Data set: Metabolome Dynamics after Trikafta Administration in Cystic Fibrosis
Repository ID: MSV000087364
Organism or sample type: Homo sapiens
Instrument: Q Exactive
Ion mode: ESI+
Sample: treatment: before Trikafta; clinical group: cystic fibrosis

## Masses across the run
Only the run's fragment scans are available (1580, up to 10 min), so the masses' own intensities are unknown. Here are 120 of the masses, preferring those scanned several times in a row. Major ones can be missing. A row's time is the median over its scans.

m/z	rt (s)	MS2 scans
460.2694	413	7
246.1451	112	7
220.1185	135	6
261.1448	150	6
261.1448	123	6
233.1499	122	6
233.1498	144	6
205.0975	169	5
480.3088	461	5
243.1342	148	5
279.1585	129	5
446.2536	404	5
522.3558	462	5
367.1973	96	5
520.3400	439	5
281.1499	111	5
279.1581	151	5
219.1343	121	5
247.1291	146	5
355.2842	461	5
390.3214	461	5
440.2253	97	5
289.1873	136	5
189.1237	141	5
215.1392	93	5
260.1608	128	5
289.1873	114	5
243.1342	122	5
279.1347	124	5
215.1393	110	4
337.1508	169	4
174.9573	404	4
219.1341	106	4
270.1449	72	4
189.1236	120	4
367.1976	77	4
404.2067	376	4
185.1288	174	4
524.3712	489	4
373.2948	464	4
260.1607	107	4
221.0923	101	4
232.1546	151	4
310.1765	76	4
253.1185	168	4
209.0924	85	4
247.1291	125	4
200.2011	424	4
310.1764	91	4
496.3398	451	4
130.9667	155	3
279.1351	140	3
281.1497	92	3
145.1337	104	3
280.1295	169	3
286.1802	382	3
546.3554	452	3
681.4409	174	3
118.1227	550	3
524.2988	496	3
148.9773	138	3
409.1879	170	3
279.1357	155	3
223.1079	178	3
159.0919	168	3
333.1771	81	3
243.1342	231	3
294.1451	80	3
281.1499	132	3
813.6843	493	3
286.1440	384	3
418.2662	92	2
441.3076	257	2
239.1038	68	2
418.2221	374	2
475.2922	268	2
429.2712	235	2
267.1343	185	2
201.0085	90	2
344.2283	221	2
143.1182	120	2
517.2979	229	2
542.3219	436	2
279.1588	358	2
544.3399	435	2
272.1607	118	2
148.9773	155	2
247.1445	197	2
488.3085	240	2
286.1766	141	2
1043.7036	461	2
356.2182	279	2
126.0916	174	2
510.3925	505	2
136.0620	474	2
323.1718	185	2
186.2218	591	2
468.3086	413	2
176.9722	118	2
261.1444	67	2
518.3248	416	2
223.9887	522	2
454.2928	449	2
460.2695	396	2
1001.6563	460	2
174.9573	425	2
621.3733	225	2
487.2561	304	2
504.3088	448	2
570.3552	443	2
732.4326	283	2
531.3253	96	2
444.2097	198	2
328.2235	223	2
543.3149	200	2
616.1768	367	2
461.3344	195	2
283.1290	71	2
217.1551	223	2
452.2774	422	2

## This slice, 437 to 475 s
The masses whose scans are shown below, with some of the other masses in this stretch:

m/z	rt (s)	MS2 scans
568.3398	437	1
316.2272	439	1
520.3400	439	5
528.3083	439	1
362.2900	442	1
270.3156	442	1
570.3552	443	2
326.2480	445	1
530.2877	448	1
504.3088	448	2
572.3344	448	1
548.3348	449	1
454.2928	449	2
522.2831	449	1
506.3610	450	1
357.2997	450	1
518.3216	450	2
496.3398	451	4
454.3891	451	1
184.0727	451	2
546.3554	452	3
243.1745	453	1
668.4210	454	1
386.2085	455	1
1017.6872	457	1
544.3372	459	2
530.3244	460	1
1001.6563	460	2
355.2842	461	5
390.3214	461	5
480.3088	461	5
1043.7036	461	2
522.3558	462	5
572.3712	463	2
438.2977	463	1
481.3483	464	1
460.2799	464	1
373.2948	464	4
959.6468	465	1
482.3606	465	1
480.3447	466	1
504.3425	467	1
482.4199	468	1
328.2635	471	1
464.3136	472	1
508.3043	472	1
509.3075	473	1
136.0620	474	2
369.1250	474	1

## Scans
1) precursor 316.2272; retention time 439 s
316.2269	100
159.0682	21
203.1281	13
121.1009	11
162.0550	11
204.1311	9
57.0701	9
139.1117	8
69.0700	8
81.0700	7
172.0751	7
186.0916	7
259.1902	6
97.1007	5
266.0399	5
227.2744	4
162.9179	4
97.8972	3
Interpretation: Best ion formula, uncertain: C20H30NO2+. Estimated probability 0.78.
Fragment ions:
  316.2269: C20H30NO2+ (precursor)
  186.0916: C12H12NO+
  172.0751: C11H10NO+
  162.0550: C9H8NO2+
  159.0682: C10H9NO+•
  139.1117: C9H15O+
  121.1009: C9H13+
  97.1007: C7H13+
  81.0700: C6H9+
  69.0700: C5H9+
  57.0701: C4H9+

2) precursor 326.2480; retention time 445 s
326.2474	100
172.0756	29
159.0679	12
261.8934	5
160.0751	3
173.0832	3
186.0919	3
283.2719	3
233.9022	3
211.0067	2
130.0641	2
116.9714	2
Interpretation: C22H32NO+; most likely C22H31NO as [M+H]+. No structure assigned. Estimated probability 0.88. Class: Quinolines and derivatives.
Fragment ions:
  326.2474: C22H32NO+ (precursor)
  186.0919: C12H12NO+
  172.0756: C11H10NO+
  160.0751: C10H10NO+
  159.0679: C10H9NO+•

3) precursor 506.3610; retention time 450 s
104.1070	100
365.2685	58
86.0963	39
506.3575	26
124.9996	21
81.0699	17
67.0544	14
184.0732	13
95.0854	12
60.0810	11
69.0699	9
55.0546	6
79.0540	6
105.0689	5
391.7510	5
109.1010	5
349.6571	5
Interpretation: Probably LPC O-18:2, C26H52NO6P, as [M+H]+. Estimated probability 0.73.
Fragment ions:
  506.3575: C26H53NO6P+ (precursor)
  184.0732: C5H15NO4P+
  124.9996: C2H6O4P+
  109.1010: C8H13+
  104.1070: C5H14NO+
  95.0854: C7H11+
  86.0963: C5H12N+
  81.0699: C6H9+
  79.0540: C6H7+
  69.0699: C5H9+
  67.0544: C5H7+
  60.0810: C3H10N+
  55.0546: C4H7+

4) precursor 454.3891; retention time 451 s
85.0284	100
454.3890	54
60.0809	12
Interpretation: Best ion formula, uncertain: C27H52NO4+. Estimated probability 0.86. Class: Fatty Acyls.
Fragment ions:
  454.3890: C27H52NO4+ (precursor)
  85.0284: C4H5O2+
  60.0809: C3H10N+

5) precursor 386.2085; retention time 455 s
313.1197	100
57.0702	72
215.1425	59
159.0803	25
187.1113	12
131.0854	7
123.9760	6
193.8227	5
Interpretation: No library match. Formula candidates: C19H33NO5P+, score 0.31. By mass alone: 131.0854 C10H11+, 57.0702 C4H9+.

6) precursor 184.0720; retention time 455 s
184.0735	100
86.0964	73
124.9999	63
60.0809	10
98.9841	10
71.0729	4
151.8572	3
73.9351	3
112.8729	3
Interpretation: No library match. No formula scored well. By mass alone: 86.0964 C5H12N+, 60.0809 C3H10N+.

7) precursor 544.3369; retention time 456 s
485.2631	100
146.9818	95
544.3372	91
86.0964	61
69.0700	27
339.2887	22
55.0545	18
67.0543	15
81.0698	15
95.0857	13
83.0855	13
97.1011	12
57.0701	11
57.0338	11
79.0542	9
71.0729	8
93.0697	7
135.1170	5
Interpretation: Probably LPC 18:1, C26H52NO7P, as [M+Na]+. Estimated probability 0.89.
Fragment ions:
  544.3372: C26H52NNaO7P+ (precursor)
  485.2631: C23H43NaO7P+ (loss of C3H9N)
  339.2887: C21H39O3+
  146.9818: C2H5NaO4P+
  135.1170: C10H15+
  97.1011: C7H13+
  95.0857: C7H11+
  93.0697: C7H9+
  86.0964: C5H12N+
  83.0855: C6H11+
  81.0698: C6H9+
  79.0542: C6H7+
  69.0700: C5H9+
  67.0543: C5H7+
  57.0701: C4H9+
  57.0338: C3H5O+
  55.0545: C4H7+

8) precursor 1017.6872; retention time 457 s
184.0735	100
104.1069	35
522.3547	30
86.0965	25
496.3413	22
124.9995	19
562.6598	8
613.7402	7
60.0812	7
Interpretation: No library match. No formula scored well. By mass alone: 104.1069 C5H14NO+, 86.0965 C5H12N+, 60.0812 C3H10N+. Often a marker: 104.1069 (choline); isomers are possible.

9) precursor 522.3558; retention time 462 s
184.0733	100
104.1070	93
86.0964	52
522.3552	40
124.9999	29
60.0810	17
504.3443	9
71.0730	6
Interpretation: Appears at about the same time as scan 7, and together they fit one molecule, C26H52NO7P, as [M+Na]+ there and [M+H]+ here. Lipid: LPC 18:1 (C26H52NO7P, [M+H]+).
Fragment ions:
  522.3552: C26H53NO7P+ (precursor)
  504.3443: C26H51NO6P+ (loss of H2O)
  184.0733: C5H15NO4P+
  124.9999: C2H6O4P+
  104.1070: C5H14NO+
  86.0964: C5H12N+
  60.0810: C3H10N+

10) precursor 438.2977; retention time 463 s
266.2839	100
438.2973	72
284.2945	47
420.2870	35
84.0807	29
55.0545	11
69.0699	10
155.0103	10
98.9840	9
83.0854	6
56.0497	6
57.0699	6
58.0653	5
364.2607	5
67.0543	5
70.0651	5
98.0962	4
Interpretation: Tentative: LPE O-16:1 (C21H44NO6P, [M+H]+). Double-bond position and branching are not determined. Compound class: ether lysophosphatidylethanolamine.
Fragment ions:
  438.2973: C21H45NO6P+ (precursor)
  420.2870: C21H43NO5P+ (loss of H2O)
  364.2607: C18H39NO4P+ (loss of C3H6O2)
  284.2945: C18H38NO+
  266.2839: C18H36N+
  155.0103: C3H8O5P+
  98.9840: H4O4P+
  98.0962: C6H12N+
  84.0807: C5H10N+
  83.0854: C6H11+

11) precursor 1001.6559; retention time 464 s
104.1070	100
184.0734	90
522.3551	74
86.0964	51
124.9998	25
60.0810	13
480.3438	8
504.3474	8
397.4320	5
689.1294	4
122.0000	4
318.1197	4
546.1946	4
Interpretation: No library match. No formula scored well. By mass alone: 104.1070 C5H14NO+, 86.0964 C5H12N+, 60.0810 C3H10N+. Often a marker: 104.1070 (choline); isomers are possible.

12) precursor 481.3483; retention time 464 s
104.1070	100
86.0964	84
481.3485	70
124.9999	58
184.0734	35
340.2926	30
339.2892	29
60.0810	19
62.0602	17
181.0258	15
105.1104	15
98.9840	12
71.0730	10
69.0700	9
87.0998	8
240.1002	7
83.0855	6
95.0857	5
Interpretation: C24H51NO6P+; most likely C24H50NO6P as [M+H]+. No structure assigned. Estimated probability 0.82. Class: Glycerophospholipids. The selected precursor is its M+1 isotope peak.

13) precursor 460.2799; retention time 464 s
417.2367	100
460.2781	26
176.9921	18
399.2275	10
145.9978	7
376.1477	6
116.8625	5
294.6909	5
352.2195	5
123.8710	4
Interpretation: Appears at about the same time as scan 10, and together they fit one molecule, C21H44NO6P, as [M+H]+ there and [M+Na]+ here. Tentatively the lipid LPE O-16:1 (C21H44NO6P, [M+Na]+). Estimated probability 0.53.
Fragment ions:
  460.2781: C21H44NNaO6P+ (precursor)
  417.2367: C19H39NaO6P+ (loss of C2H5N)
  399.2275: C19H37NaO5P+ (loss of C2H7NO)
  176.9921: C3H7NaO5P+
  145.9978: C2H6NNaO3P+

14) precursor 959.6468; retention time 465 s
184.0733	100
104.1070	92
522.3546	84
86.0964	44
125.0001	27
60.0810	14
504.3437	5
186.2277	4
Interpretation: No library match. No formula scored well. By mass alone: 104.1070 C5H14NO+, 86.0964 C5H12N+, 60.0810 C3H10N+. Often a marker: 104.1070 (choline); isomers are possible.

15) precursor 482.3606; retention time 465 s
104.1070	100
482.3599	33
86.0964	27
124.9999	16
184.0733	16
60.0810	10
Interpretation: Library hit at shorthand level: LPC O-16:0 | C24H52NO6P | [M+H]+. Belongs to ether lysophosphatidylcholine.
Fragment ions:
  482.3599: C24H53NO6P+ (precursor)
  184.0733: C5H15NO4P+
  124.9999: C2H6O4P+
  104.1070: C5H14NO+
  86.0964: C5H12N+
  60.0810: C3H10N+

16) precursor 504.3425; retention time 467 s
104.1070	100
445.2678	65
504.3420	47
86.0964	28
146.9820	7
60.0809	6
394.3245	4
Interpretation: Appears at about the same time as scan 15, and together they fit one molecule, C24H52NO6P, as [M+H]+ there and [M+Na]+ here. Tentatively the lipid LPC O-16:0 (C24H52NO6P, [M+Na]+). Estimated probability 0.64.
Fragment ions:
  504.3420: C24H52NNaO6P+ (precursor)
  445.2678: C21H43NaO6P+ (loss of C3H9N)
  146.9820: C2H5NaO4P+
  104.1070: C5H14NO+
  86.0964: C5H12N+
  60.0809: C3H10N+

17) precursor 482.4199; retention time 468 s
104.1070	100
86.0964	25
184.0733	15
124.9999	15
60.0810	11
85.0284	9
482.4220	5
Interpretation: Composition C29H56NO4+; not identified further. Estimated probability 0.93. Class: Fatty Acyls. A better scan would help confirm this.
Fragment ions:
  482.4220: C29H56NO4+ (precursor)
  104.1070: C5H14NO+
  86.0964: C5H12N+
  85.0284: C4H5O2+
  60.0810: C3H10N+

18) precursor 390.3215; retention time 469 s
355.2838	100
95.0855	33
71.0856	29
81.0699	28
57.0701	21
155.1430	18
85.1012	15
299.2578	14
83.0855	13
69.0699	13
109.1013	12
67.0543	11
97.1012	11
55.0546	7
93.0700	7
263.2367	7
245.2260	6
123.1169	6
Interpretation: Tentatively the lipid MG 18:1;O (C21H40O5, [M+NH4]+). Estimated probability 0.69.
Fragment ions:
  355.2838: C21H39O4+ (loss of H2O + NH3)
  299.2578: C18H35O3+ (loss of C3H9NO2)
  263.2367: C18H31O+
  245.2260: C18H29+
  155.1430: C10H19O+
  123.1169: C9H15+
  109.1013: C8H13+
  97.1012: C7H13+
  95.0855: C7H11+
  93.0700: C7H9+
  85.1012: C6H13+
  83.0855: C6H11+
  81.0699: C6H9+
  71.0856: C5H11+
  69.0699: C5H9+
  67.0543: C5H7+
  57.0701: C4H9+
  55.0546: C4H7+

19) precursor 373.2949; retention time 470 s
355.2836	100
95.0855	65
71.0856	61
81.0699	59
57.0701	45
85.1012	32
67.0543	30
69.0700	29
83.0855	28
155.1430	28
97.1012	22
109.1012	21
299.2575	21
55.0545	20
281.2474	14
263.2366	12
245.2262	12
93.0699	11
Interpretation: Comes out with scan 18, and together they fit one molecule, C21H40O5, as [M+NH4]+ there and [M+H]+ here. Lipid MG 18:1;O (C21H40O5, [M+H]+); chains and positions are not fixed. Estimated probability 0.91.
Fragment ions:
  355.2836: C21H39O4+ (loss of H2O)
  299.2575: C18H35O3+ (loss of C3H6O2)
  281.2474: C18H33O2+ (loss of C3H8O3)
  263.2366: C18H31O+
  245.2262: C18H29+
  155.1430: C10H19O+
  109.1012: C8H13+
  97.1012: C7H13+
  95.0855: C7H11+
  93.0699: C7H9+
  85.1012: C6H13+
  83.0855: C6H11+
  81.0699: C6H9+
  71.0856: C5H11+
  69.0700: C5H9+
  67.0543: C5H7+
  57.0701: C4H9+
  55.0545: C4H7+

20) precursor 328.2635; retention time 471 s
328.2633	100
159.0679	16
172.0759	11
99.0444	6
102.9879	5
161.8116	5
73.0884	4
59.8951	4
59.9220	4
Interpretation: Best ion formula, uncertain: C22H34NO+. Estimated probability 0.72.
Structure candidates for C22H33NO [M+H]+, most likely first:
  2-dodecyl-1-methylquinolin-4-one, CCCCCCCCCCCCc1cc(=O)c2ccccc2n1C 0.16
  not listed 0.84
Fragment ions:
  328.2633: C22H34NO+ (precursor)
  172.0759: C11H10NO+
  159.0679: C10H9NO+•

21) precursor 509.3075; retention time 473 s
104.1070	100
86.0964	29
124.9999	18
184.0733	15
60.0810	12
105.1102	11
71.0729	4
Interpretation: Best ion formula, uncertain: C24H47NO8P+. The selected precursor is its M+1 isotope peak. Estimated probability 0.58.

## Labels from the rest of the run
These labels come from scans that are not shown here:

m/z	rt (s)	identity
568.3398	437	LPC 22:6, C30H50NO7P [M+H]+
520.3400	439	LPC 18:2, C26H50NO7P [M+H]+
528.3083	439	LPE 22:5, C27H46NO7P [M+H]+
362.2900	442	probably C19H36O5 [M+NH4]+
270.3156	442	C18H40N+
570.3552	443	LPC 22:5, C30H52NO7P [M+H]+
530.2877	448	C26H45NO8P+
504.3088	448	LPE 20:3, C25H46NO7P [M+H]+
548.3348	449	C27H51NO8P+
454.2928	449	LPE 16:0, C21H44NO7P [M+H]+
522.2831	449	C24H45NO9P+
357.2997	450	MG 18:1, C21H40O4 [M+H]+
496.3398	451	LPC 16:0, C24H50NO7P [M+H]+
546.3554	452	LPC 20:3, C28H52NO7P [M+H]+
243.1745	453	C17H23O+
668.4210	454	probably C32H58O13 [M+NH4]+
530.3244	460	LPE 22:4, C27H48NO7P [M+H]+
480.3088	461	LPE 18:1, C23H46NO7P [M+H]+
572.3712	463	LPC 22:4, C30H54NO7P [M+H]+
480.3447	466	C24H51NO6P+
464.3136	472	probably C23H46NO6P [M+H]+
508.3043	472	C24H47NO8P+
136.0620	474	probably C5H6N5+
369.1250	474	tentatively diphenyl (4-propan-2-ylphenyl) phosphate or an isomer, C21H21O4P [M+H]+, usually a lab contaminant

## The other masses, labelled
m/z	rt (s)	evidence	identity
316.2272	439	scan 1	tentatively C20H30NO2+
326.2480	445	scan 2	probably C22H31NO [M+H]+
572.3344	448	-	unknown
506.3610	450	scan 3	likely LPC O-18:2, C26H52NO6P [M+H]+
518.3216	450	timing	probably [M+Na]+ of the molecule that gives 496.3398 (LPC 16:0)
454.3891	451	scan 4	tentatively C27H52NO4+
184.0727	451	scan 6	unknown
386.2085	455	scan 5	unknown
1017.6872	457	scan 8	unknown
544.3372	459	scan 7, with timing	probably [M+Na]+ of the molecule that gives 522.3558 (LPC 18:1)
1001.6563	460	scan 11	unknown
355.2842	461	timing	probably [M+H-H2O]+ of the molecule that gives 373.2948 (MG 18:1;O)
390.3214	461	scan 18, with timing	probably [M+NH4]+ of the molecule that gives 373.2948 (MG 18:1;O)
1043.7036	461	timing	probably [2M+H]+ of the molecule that gives 522.3558 (LPC 18:1)
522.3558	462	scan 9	LPC 18:1, C26H52NO7P [M+H]+
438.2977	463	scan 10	tentatively LPE O-16:1 or an isomer, C21H44NO6P [M+H]+
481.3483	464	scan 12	perhaps an isotope peak of C24H51NO6P+
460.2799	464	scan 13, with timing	probably [M+Na]+ of the molecule that gives 438.2977 (tentatively LPE O-16:1 or an isomer)
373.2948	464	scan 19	MG 18:1;O, C21H40O5 [M+H]+
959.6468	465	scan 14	unknown
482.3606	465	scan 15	putatively LPC O-16:0, C24H52NO6P [M+H]+
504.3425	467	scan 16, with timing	probably [M+Na]+ of the molecule that gives 482.3606 (putatively LPC O-16:0)
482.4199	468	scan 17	probably C29H56NO4+
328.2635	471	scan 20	tentatively C22H34NO+
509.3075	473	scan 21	perhaps an isotope peak of C24H47NO8P+

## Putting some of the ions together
- At 451 s, 2 masses probably come from one molecule, LPC 16:0 (C24H50NO7P): 496.3398 [M+H]+ and 518.3216 [M+Na]+.
- At 462 s, 3 masses probably come from one molecule, LPC 18:1 (C26H52NO7P): 522.3558 [M+H]+, 544.3372 [M+Na]+ and 1043.7036 [2M+H]+.
- At 463 s, 2 masses probably come from one molecule, tentatively LPE O-16:1 or an isomer (C21H44NO6P): 438.2977 [M+H]+ and 460.2799 [M+Na]+.
- At 464 s, 3 masses probably come from one molecule, MG 18:1;O (C21H40O5): 373.2948 [M+H]+, 390.3214 [M+NH4]+ and 355.2842 [M+H-H2O]+.
- At 465 s, 2 masses probably come from one molecule, putatively LPC O-16:0 (C24H52NO6P): 482.3606 [M+H]+ and 504.3425 [M+Na]+.